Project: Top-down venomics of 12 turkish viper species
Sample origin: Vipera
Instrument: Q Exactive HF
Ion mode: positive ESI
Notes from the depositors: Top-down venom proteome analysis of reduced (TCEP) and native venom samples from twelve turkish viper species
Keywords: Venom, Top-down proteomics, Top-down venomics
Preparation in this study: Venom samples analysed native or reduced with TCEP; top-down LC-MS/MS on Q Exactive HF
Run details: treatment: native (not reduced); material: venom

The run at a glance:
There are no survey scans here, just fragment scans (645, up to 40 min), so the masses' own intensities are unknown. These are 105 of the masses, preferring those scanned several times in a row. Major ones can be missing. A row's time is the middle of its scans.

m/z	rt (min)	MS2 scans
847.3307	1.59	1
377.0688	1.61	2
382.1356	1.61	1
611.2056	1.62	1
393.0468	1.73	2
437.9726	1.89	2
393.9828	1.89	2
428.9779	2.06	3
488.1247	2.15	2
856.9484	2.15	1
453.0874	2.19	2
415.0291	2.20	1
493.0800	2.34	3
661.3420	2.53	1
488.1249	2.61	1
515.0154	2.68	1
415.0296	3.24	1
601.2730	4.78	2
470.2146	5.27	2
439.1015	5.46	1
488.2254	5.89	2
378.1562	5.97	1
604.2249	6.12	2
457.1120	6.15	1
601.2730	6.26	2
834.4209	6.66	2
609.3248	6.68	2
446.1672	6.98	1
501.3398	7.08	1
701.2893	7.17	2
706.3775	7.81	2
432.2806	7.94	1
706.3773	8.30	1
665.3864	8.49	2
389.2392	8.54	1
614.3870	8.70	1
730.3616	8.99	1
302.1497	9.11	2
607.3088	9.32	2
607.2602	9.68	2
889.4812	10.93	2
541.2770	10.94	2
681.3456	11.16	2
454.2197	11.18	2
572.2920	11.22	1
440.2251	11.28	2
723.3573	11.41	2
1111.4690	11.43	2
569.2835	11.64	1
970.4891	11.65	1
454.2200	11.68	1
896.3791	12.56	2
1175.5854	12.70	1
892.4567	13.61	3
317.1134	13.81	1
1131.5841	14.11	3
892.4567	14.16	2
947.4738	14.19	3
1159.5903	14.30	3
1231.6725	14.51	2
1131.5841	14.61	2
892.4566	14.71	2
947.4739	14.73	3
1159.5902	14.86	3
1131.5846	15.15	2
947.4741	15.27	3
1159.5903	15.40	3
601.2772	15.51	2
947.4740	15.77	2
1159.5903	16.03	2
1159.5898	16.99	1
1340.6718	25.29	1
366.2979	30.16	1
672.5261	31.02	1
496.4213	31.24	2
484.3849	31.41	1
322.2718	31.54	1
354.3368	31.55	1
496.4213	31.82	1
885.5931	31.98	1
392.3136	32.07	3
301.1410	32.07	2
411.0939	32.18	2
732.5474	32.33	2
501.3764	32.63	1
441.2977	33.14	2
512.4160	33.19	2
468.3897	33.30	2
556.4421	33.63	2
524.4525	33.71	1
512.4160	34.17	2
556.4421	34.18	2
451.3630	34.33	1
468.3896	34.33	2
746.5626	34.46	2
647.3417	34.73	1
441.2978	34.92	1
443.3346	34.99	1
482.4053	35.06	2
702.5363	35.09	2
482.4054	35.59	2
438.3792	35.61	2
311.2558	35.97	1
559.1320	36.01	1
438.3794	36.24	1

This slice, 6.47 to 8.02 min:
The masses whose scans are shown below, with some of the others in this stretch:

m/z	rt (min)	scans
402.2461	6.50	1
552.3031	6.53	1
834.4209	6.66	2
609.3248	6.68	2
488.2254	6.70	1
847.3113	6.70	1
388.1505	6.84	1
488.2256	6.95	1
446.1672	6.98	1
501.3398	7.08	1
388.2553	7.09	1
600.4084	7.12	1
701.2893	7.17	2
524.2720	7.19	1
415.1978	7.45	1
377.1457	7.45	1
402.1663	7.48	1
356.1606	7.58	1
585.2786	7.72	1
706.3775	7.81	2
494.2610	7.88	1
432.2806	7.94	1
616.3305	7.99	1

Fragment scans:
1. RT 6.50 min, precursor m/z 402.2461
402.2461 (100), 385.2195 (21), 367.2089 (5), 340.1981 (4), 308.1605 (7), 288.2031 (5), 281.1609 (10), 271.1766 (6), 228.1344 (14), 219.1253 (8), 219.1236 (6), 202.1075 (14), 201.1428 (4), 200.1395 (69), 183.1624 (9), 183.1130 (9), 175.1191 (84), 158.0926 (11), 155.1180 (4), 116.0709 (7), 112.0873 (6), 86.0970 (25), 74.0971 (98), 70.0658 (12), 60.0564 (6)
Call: [M+H]+ of C16H31N7O5; a weak lead is Ile-Asn-Arg, CCC(C)C(N)C(=O)NC(CC(N)=O)C(=O)NC(CCCN=C(N)N)C(=O)O or something close to it. Estimated probability 0.50.
Annotated peaks: 70.0658 C4H8N+ | 74.0971 C4H12N+ | 86.0970 C5H12N+ | 112.0873 C5H10N3+ | 116.0709 C5H10NO2+ | 155.1180 C8H15N2O+ | 158.0926 C6H12N3O2+ | 175.1191 C6H15N4O2+ | 183.1130 C9H15N2O2+ | 200.1395 C9H18N3O2+ | 202.1075 C9H16NO4+ | 228.1344 C10H18N3O3+ | 271.1766 C12H23N4O3+ | 281.1609 C13H21N4O3+ | 288.2031 C12H26N5O3+ | 340.1981 C15H26N5O4+ loss of CH6N2O | 367.2089 C16H27N6O4+ loss of H2O + NH3 | 385.2195 C16H29N6O5+ loss of NH3 | 402.2461 precursor

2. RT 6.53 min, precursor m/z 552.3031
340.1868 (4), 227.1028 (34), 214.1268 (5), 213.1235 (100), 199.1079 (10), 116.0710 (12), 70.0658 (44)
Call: Likely formula C26H41N5O8 ([M+H]+, ion C26H42N5O8+). Estimated probability 1.00.
Annotated peaks: 70.0658 C4H8N+ | 116.0710 C5H10NO2+ | 199.1079 C9H15N2O3+ | 213.1235 C10H17N2O3+ | 227.1028 C10H15N2O4+ | 340.1868 C16H26N3O5+

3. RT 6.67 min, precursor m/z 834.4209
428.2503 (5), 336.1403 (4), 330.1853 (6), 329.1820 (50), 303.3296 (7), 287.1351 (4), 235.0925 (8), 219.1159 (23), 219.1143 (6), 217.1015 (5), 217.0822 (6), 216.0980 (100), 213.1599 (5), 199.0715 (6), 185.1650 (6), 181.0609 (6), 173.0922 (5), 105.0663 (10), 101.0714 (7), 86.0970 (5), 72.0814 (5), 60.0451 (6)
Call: By mass alone: 105.0663 C3H9N2O2+, 101.0714 C4H9N2O+.

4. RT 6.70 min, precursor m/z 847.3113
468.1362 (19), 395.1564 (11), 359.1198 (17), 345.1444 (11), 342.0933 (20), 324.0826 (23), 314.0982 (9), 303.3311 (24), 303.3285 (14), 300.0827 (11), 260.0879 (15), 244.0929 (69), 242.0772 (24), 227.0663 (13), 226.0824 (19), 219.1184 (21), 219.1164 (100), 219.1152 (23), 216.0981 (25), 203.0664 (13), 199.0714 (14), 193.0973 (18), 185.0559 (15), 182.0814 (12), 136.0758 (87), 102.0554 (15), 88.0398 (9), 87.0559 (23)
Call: By mass alone: 136.0758 C8H10NO+, 102.0554 C4H8NO2+, 88.0398 C3H6NO2+, 87.0559 C3H7N2O+.

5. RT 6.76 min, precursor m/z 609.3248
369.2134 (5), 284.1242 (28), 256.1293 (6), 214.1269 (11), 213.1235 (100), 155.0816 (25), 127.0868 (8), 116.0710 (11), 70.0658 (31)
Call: Likely formula C28H44N6O9 ([M+H]+, ion C28H45N6O9+). Estimated probability 0.99.
Annotated peaks: 70.0658 C4H8N+ | 116.0710 C5H10NO2+ | 127.0868 C6H11N2O+ | 155.0816 C7H11N2O2+ | 213.1235 C10H17N2O3+ | 256.1293 C11H18N3O4+ | 284.1242 C12H18N3O5+

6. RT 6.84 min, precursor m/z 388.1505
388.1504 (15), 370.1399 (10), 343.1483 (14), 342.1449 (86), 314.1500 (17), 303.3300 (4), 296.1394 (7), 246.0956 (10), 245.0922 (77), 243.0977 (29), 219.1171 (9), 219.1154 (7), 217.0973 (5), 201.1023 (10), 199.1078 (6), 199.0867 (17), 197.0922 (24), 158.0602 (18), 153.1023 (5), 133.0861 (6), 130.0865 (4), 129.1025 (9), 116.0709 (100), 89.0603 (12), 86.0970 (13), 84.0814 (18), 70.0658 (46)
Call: Likely formula C19H21N3O6 ([M+H]+, ion C19H22N3O6+). Estimated probability 0.99.
Annotated peaks: 70.0658 C4H8N+ | 84.0814 C5H10N+ | 86.0970 C5H12N+ | 89.0603 C4H9O2+ | 116.0709 C5H10NO2+ | 129.1025 C6H13N2O+ | 130.0865 C6H12NO2+ | 133.0861 C6H13O3+ | 153.1023 C8H13N2O+ | 158.0602 C10H8NO+ | 197.0922 C9H13N2O3+ | 199.0867 C12H11N2O+ | 199.1078 C9H15N2O3+ | 201.1023 C12H13N2O+ | 217.0973 C12H13N2O2+ | 219.1171 C17H15+ | 243.0977 C10H15N2O5+ | 245.0922 C13H13N2O3+ | 296.1394 C17H18N3O2+ loss of C2H4O4 | 314.1500 C17H20N3O3+ loss of C2H2O3 | 342.1449 C18H20N3O4+ loss of CH2O2 | 370.1399 C19H20N3O5+ loss of H2O | 388.1504 precursor

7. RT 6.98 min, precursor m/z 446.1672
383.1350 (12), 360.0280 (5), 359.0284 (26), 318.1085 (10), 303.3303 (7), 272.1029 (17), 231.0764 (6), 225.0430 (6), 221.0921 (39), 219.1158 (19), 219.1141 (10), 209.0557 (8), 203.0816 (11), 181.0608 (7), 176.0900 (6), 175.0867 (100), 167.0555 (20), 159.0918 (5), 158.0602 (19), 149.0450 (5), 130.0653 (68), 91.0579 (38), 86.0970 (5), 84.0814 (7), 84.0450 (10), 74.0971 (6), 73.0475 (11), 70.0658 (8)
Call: Likely formula C20H23N5O7 ([M+H]+, ion C20H24N5O7+). Estimated probability 0.77.
Annotated peaks: 70.0658 C4H8N+ | 74.0971 C4H12N+ | 84.0450 C4H6NO+ | 84.0814 C5H10N+ | 86.0970 C5H12N+ | 130.0653 C9H8N+ | 158.0602 C10H8NO+ | 159.0918 C10H11N2+ | 167.0555 C5H11O6+ | 175.0867 C10H11N2O+ | 181.0608 C8H9N2O3+ | 203.0816 C11H11N2O2+ | 209.0557 C9H9N2O4+ | 219.1141 C12H15N2O2+ | 221.0921 C11H13N2O3+ | 231.0764 C12H11N2O3+ | 272.1029 C14H14N3O3+ | 318.1085 C15H16N3O5+ | 383.1350 C19H19N4O5+ loss of CH5NO2
Structure candidates for C20H23N5O7 [M+H]+, most likely first: 10% NC(=O)CC(NC(=O)C1CCC(=O)N1)C(=O)NC(Cc1c[nH]c2ccc(O)cc12)C(=O)O (in silico) | 90% not listed

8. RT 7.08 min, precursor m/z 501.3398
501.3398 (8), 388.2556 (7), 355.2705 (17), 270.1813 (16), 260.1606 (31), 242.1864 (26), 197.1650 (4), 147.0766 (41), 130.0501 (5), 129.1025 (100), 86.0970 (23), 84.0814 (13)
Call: Likely formula C23H44N6O6 ([M+H]+, ion C23H45N6O6+). Estimated probability 1.00.
Annotated peaks: 84.0814 C5H10N+ | 86.0970 C5H12N+ | 129.1025 C6H13N2O+ | 130.0501 C5H8NO3+ | 147.0766 C5H11N2O3+ | 197.1650 C11H21N2O+ | 242.1864 C12H24N3O2+ | 260.1606 C11H22N3O4+ | 270.1813 C13H24N3O3+ | 355.2705 C18H35N4O3+ | 388.2556 C17H34N5O5+ | 501.3398 precursor
Structure candidates for C23H44N6O6 [M+H]+, most likely first: 7% CCC(C)C(N)C(=O)NC(CCCCN)C(=O)NC(CC(C)C)C(=O)NC(CCC(N)=O)C(=O)O (in silico) | 3% CCC(C)C(N)C(=O)NC(CCCCN)C(=O)NC(C(=O)NC(CCC(N)=O)C(=O)O)C(C)CC (in silico) | 90% not listed

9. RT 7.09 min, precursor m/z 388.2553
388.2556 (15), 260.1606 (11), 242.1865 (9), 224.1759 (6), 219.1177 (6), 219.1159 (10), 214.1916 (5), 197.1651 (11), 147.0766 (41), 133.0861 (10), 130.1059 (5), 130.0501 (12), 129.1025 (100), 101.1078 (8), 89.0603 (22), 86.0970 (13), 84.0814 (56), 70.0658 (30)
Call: Likely formula C17H33N5O5 ([M+H]+, ion C17H34N5O5+). Estimated probability 0.96. Class: Polypeptides.
Annotated peaks: 70.0658 C4H8N+ | 84.0814 C5H10N+ | 86.0970 C5H12N+ | 101.1078 C5H13N2+ | 129.1025 C6H13N2O+ | 130.0501 C5H8NO3+ | 147.0766 C5H11N2O3+ | 197.1651 C11H21N2O+ | 214.1916 C11H24N3O+ | 224.1759 C12H22N3O+ | 242.1865 C12H24N3O2+ | 260.1606 C11H22N3O4+ | 388.2556 precursor
Structure candidates for C17H33N5O5 [M+H]+, most likely first: 14% Lys-Leu-Gln, CC(C)CC(NC(=O)C(N)CCCCN)C(=O)NC(CCC(N)=O)C(=O)O | 4% Lys-Ile-Gln, CCC(C)C(NC(=O)C(N)CCCCN)C(=O)NC(CCC(N)=O)C(=O)O | 82% not listed

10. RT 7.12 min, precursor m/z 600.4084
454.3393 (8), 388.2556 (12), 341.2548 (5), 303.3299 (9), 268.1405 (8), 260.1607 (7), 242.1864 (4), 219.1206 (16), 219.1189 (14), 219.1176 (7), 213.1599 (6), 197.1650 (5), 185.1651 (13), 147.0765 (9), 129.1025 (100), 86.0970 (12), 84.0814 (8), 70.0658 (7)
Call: Ion formula probably C28H54N7O7+. Estimated probability 0.61.
Annotated peaks: 70.0658 C4H8N+ | 84.0814 C5H10N+ | 86.0970 C5H12N+ | 129.1025 C6H13N2O+ | 147.0765 C5H11N2O3+ | 185.1651 C10H21N2O+ | 197.1650 C11H21N2O+ | 213.1599 C11H21N2O2+ | 219.1176 C17H15+ | 219.1206 C6H15N6O3+ | 242.1864 C12H24N3O2+ | 260.1607 C11H22N3O4+ | 268.1405 C11H18N5O3+ | 341.2548 C17H33N4O3+ | 388.2556 C17H34N5O5+ | 454.3393 C23H44N5O4+
Structure candidates for C28H53N7O7 [M+H]+, most likely first: 20% CCC(C)C(NC(=O)C(CCCCN)NC(=O)C(N)CC(C)C)C(=O)NC(C(=O)NC(CCC(N)=O)C(=O)O)C(C)C | 4% CCC(C)C(NC(=O)C(NC(=O)C(CC(C)C)NC(=O)C(CC(N)=O)NC(=O)C(N)CCCCN)C(C)CC)C(=O)O | 76% not listed

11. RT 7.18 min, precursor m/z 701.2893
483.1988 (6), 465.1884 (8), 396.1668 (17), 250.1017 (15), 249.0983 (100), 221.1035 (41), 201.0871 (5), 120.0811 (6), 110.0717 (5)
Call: Likely formula C31H40N8O11 ([M+H]+, ion C31H41N8O11+). Estimated probability 0.95.
Annotated peaks: 110.0717 C5H8N3+ | 120.0811 C8H10N+ | 201.0871 C8H13N2O4+ | 221.1035 C10H13N4O2+ | 249.0983 C11H13N4O3+
Structure candidates for C31H40N8O11 [M+H]+, most likely first: 21% CC(NC(=O)C(CCC(=O)O)NC(=O)C(CO)NC(=O)C(Cc1ccccc1)NC(=O)C(Cc1cnc[nH]1)NC(=O)C1CCC(=O)N1)C(=O)O (in silico) | 79% not listed

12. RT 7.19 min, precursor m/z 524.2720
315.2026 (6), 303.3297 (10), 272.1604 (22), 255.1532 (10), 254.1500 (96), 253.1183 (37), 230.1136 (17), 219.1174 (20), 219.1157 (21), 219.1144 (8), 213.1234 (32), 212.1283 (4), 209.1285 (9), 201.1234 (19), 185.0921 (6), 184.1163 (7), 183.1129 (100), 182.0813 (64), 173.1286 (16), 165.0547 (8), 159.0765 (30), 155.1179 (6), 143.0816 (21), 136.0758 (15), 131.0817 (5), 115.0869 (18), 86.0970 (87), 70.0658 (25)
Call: Ion formula probably C24H38N5O8+. Estimated probability 0.60.
Annotated peaks: 70.0658 C4H8N+ | 86.0970 C5H12N+ | 115.0869 C5H11N2O+ | 131.0817 C5H11N2O2+ | 136.0758 C8H10NO+ | 143.0816 C6H11N2O2+ | 155.1179 C8H15N2O+ | 159.0765 C6H11N2O3+ | 165.0547 C9H9O3+ | 173.1286 C8H17N2O2+ | 182.0813 C9H12NO3+ | 183.1129 C9H15N2O2+ | 185.0921 C8H13N2O3+ | 201.1234 C9H17N2O3+ | 209.1285 C11H17N2O2+ | 212.1283 C11H18NO3+ | 213.1234 C10H17N2O3+ | 219.1174 C17H15+ | 230.1136 C9H16N3O4+ | 253.1183 C12H17N2O4+ | 254.1500 C12H20N3O3+ | 272.1604 C12H22N3O4+ | 315.2026 C14H27N4O4+

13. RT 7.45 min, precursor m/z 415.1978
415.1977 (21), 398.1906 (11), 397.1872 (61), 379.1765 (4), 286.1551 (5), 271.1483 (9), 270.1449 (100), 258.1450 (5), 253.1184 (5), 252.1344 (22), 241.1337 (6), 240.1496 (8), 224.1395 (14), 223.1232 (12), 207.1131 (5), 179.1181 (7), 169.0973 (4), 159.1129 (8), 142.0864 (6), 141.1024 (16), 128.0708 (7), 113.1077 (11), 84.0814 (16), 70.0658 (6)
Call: Level 4: C21H26N4O5 | [M+H]+.
Annotated peaks: 70.0658 C4H8N+ | 84.0814 C5H10N+ | 113.1077 C6H13N2+ | 128.0708 C6H10NO2+ | 141.1024 C7H13N2O+ | 142.0864 C7H12NO2+ | 159.1129 C7H15N2O2+ | 169.0973 C8H13N2O2+ | 179.1181 C10H15N2O+ | 207.1131 C11H15N2O2+ | 223.1232 C15H15N2+ | 224.1395 C11H18N3O2+ | 240.1496 C15H18N3+ | 241.1337 C15H17N2O+ | 252.1344 C12H18N3O3+ | 253.1184 C12H17N2O4+ | 258.1450 C11H20N3O4+ | 270.1449 C12H20N3O4+ | 286.1551 C16H20N3O2+ | 379.1765 C21H23N4O3+ loss of 2 H2O | 397.1872 C21H25N4O4+ loss of H2O | 415.1977 precursor

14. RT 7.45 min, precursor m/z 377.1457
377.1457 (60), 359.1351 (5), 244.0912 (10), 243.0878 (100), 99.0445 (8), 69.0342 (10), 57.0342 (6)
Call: Riboflavin, C17H20N4O6, [M+H]+, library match (level 2). SMILES Cc1cc2nc3c(=O)[nH]c(=O)nc-3n(CC(O)C(O)C(O)CO)c2cc1C.
Annotated peaks: 57.0342 C3H5O+ | 69.0342 C4H5O+ | 99.0445 C5H7O2+ | 243.0878 C12H11N4O2+ from *n1c2nc(=O)[nH]c(=O)c-2nc2cc(C)c(C)cc21 | 359.1351 C17H19N4O5+ loss of H2O | 377.1457 precursor

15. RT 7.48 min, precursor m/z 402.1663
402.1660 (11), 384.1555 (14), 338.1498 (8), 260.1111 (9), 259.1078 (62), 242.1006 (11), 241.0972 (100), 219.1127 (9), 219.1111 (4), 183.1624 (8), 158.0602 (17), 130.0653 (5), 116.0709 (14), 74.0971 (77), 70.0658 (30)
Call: Losses from the precursor: H2O to 384.1555. By mass alone: 116.0709 C5H10NO2+.

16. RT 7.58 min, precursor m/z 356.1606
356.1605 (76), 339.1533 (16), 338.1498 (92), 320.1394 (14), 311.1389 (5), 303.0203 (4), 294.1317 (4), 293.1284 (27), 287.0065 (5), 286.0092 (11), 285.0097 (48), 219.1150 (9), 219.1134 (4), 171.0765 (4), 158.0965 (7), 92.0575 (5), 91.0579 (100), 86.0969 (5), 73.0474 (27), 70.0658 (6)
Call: Ion formula probably C19H22N3O4+.

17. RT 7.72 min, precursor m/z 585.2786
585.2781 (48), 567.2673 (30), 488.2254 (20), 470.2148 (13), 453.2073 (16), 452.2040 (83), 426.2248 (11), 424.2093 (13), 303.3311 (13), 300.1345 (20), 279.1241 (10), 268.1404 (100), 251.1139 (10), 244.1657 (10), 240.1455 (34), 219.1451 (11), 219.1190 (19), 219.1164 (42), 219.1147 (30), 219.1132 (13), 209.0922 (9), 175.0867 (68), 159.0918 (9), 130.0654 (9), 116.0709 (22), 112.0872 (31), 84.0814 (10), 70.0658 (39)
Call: By mass alone: 159.0918 C10H11N2+, 130.0654 C9H8N+, 116.0709 C5H10NO2+, 112.0872 C5H10N3+, 84.0814 C5H10N+.

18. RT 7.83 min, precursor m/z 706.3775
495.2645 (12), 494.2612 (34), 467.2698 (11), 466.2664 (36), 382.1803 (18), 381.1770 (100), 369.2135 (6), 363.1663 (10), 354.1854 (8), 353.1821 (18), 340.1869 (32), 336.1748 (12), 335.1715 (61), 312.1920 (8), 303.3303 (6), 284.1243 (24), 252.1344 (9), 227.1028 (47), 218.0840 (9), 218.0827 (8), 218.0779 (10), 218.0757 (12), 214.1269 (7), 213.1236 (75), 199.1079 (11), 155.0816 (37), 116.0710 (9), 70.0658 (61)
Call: Likely formula C33H51N7O10 ([M+H]+, ion C33H52N7O10+). Estimated probability 0.96.
Annotated peaks: 70.0658 C4H8N+ | 116.0710 C5H10NO2+ | 155.0816 C7H11N2O2+ | 199.1079 C9H15N2O3+ | 213.1236 C10H17N2O3+ | 227.1028 C10H15N2O4+ | 252.1344 C12H18N3O3+ | 284.1243 C12H18N3O5+ | 312.1920 C15H26N3O4+ | 340.1869 C16H26N3O5+ | 494.2612 C23H36N5O7+

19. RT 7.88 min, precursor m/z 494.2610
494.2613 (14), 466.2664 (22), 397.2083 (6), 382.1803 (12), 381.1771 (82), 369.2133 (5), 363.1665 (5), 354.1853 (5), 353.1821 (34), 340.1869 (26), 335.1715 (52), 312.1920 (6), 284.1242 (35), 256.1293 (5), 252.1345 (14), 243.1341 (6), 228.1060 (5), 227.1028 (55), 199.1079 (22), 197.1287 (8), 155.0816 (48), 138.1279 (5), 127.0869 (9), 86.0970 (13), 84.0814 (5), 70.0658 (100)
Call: Likely formula C23H35N5O7 ([M+H]+, ion C23H36N5O7+). Estimated probability 1.00.
Annotated peaks: 70.0658 C4H8N+ | 84.0814 C5H10N+ | 86.0970 C5H12N+ | 127.0869 C6H11N2O+ | 138.1279 C9H16N+ | 155.0816 C7H11N2O2+ | 197.1287 C10H17N2O2+ | 199.1079 C9H15N2O3+ | 227.1028 C10H15N2O4+ | 243.1341 C11H19N2O4+ | 252.1345 C12H18N3O3+ | 256.1293 C11H18N3O4+ | 284.1242 C12H18N3O5+ | 312.1920 C15H26N3O4+ | 335.1715 C16H23N4O4+ | 340.1869 C16H26N3O5+ | 353.1821 C16H25N4O5+ | 363.1665 C17H23N4O5+ | 369.2133 C17H29N4O5+ | 381.1771 C17H25N4O6+ | 397.2083 C18H29N4O6+ loss of C5H7NO | 466.2664 C22H36N5O6+ loss of CO | 494.2613 precursor

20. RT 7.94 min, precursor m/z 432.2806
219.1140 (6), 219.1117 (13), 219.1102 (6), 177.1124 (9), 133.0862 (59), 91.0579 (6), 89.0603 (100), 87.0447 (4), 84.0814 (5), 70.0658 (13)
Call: Likely Nonaethylene glycol, OCCOCCOCCOCCOCCOCCOCCOCCOCCO (C18H38O10, [M+NH4]+). Estimated probability 0.82.
Annotated peaks: 87.0447 C4H7O2+ | 89.0603 C4H9O2+ from *CCOCCO | 133.0862 C6H13O3+ from *CCOCCOCCO | 177.1124 C8H17O4+ from *CCOCCOCCOCCO
Structure candidates for C18H38O10 [M+NH4]+, most likely first: 82% Nonaethylene glycol, OCCOCCOCCOCCOCCOCCOCCOCCOCCO | 18% not listed

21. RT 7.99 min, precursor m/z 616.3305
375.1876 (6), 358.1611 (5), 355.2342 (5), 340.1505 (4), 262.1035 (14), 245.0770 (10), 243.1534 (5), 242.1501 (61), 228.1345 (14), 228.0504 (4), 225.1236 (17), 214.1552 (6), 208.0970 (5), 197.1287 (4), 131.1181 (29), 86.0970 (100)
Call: Ion formula probably C26H46N7O10+. Estimated probability 0.68.
Annotated peaks: 86.0970 C5H12N+ | 131.1181 C6H15N2O+ | 197.1287 C10H17N2O2+ | 208.0970 C11H14NO3+ | 214.1552 C10H20N3O2+ | 225.1236 C11H17N2O3+ | 228.0504 C9H10NO6+ | 228.1345 C10H18N3O3+ | 242.1501 C11H20N3O3+ | 245.0770 C9H13N2O6+ | 262.1035 C9H16N3O6+ | 340.1505 C15H22N3O6+ | 358.1611 C15H24N3O7+ | 375.1876 C15H27N4O7+

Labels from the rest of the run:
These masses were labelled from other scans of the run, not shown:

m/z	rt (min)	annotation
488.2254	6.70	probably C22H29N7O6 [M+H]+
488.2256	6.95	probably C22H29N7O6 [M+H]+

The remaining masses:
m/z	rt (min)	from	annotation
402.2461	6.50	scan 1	tentatively Ile-Asn-Arg or an isomer, C16H31N7O5 [M+H]+
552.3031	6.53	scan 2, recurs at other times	probably C26H41N5O8 [M+H]+ (perhaps background, or a peak's tail)
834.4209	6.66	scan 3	unlabelled
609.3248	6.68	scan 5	probably C28H44N6O9 [M+H]+
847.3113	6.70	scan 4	unlabelled
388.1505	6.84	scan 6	probably C19H21N3O6 [M+H]+
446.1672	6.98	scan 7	probably C20H23N5O7 [M+H]+
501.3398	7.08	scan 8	probably C23H44N6O6 [M+H]+
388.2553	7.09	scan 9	probably C17H33N5O5 [M+H]+
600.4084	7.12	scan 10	tentatively C28H54N7O7+
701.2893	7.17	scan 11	probably C31H40N8O11 [M+H]+
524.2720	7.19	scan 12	tentatively C24H38N5O8+
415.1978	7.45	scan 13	probably C21H26N4O5 [M+H]+
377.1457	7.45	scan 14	putatively Riboflavin, C17H20N4O6 [M+H]+
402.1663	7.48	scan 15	unlabelled
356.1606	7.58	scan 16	tentatively C19H22N3O4+
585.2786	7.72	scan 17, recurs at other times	unlabelled (perhaps background, or a peak's tail)
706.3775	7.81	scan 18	probably C33H51N7O10 [M+H]+
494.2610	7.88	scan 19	probably C23H35N5O7 [M+H]+
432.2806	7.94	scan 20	likely Nonaethylene glycol, C18H38O10 [M+NH4]+, usually a lab contaminant
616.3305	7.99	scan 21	tentatively C26H46N7O10+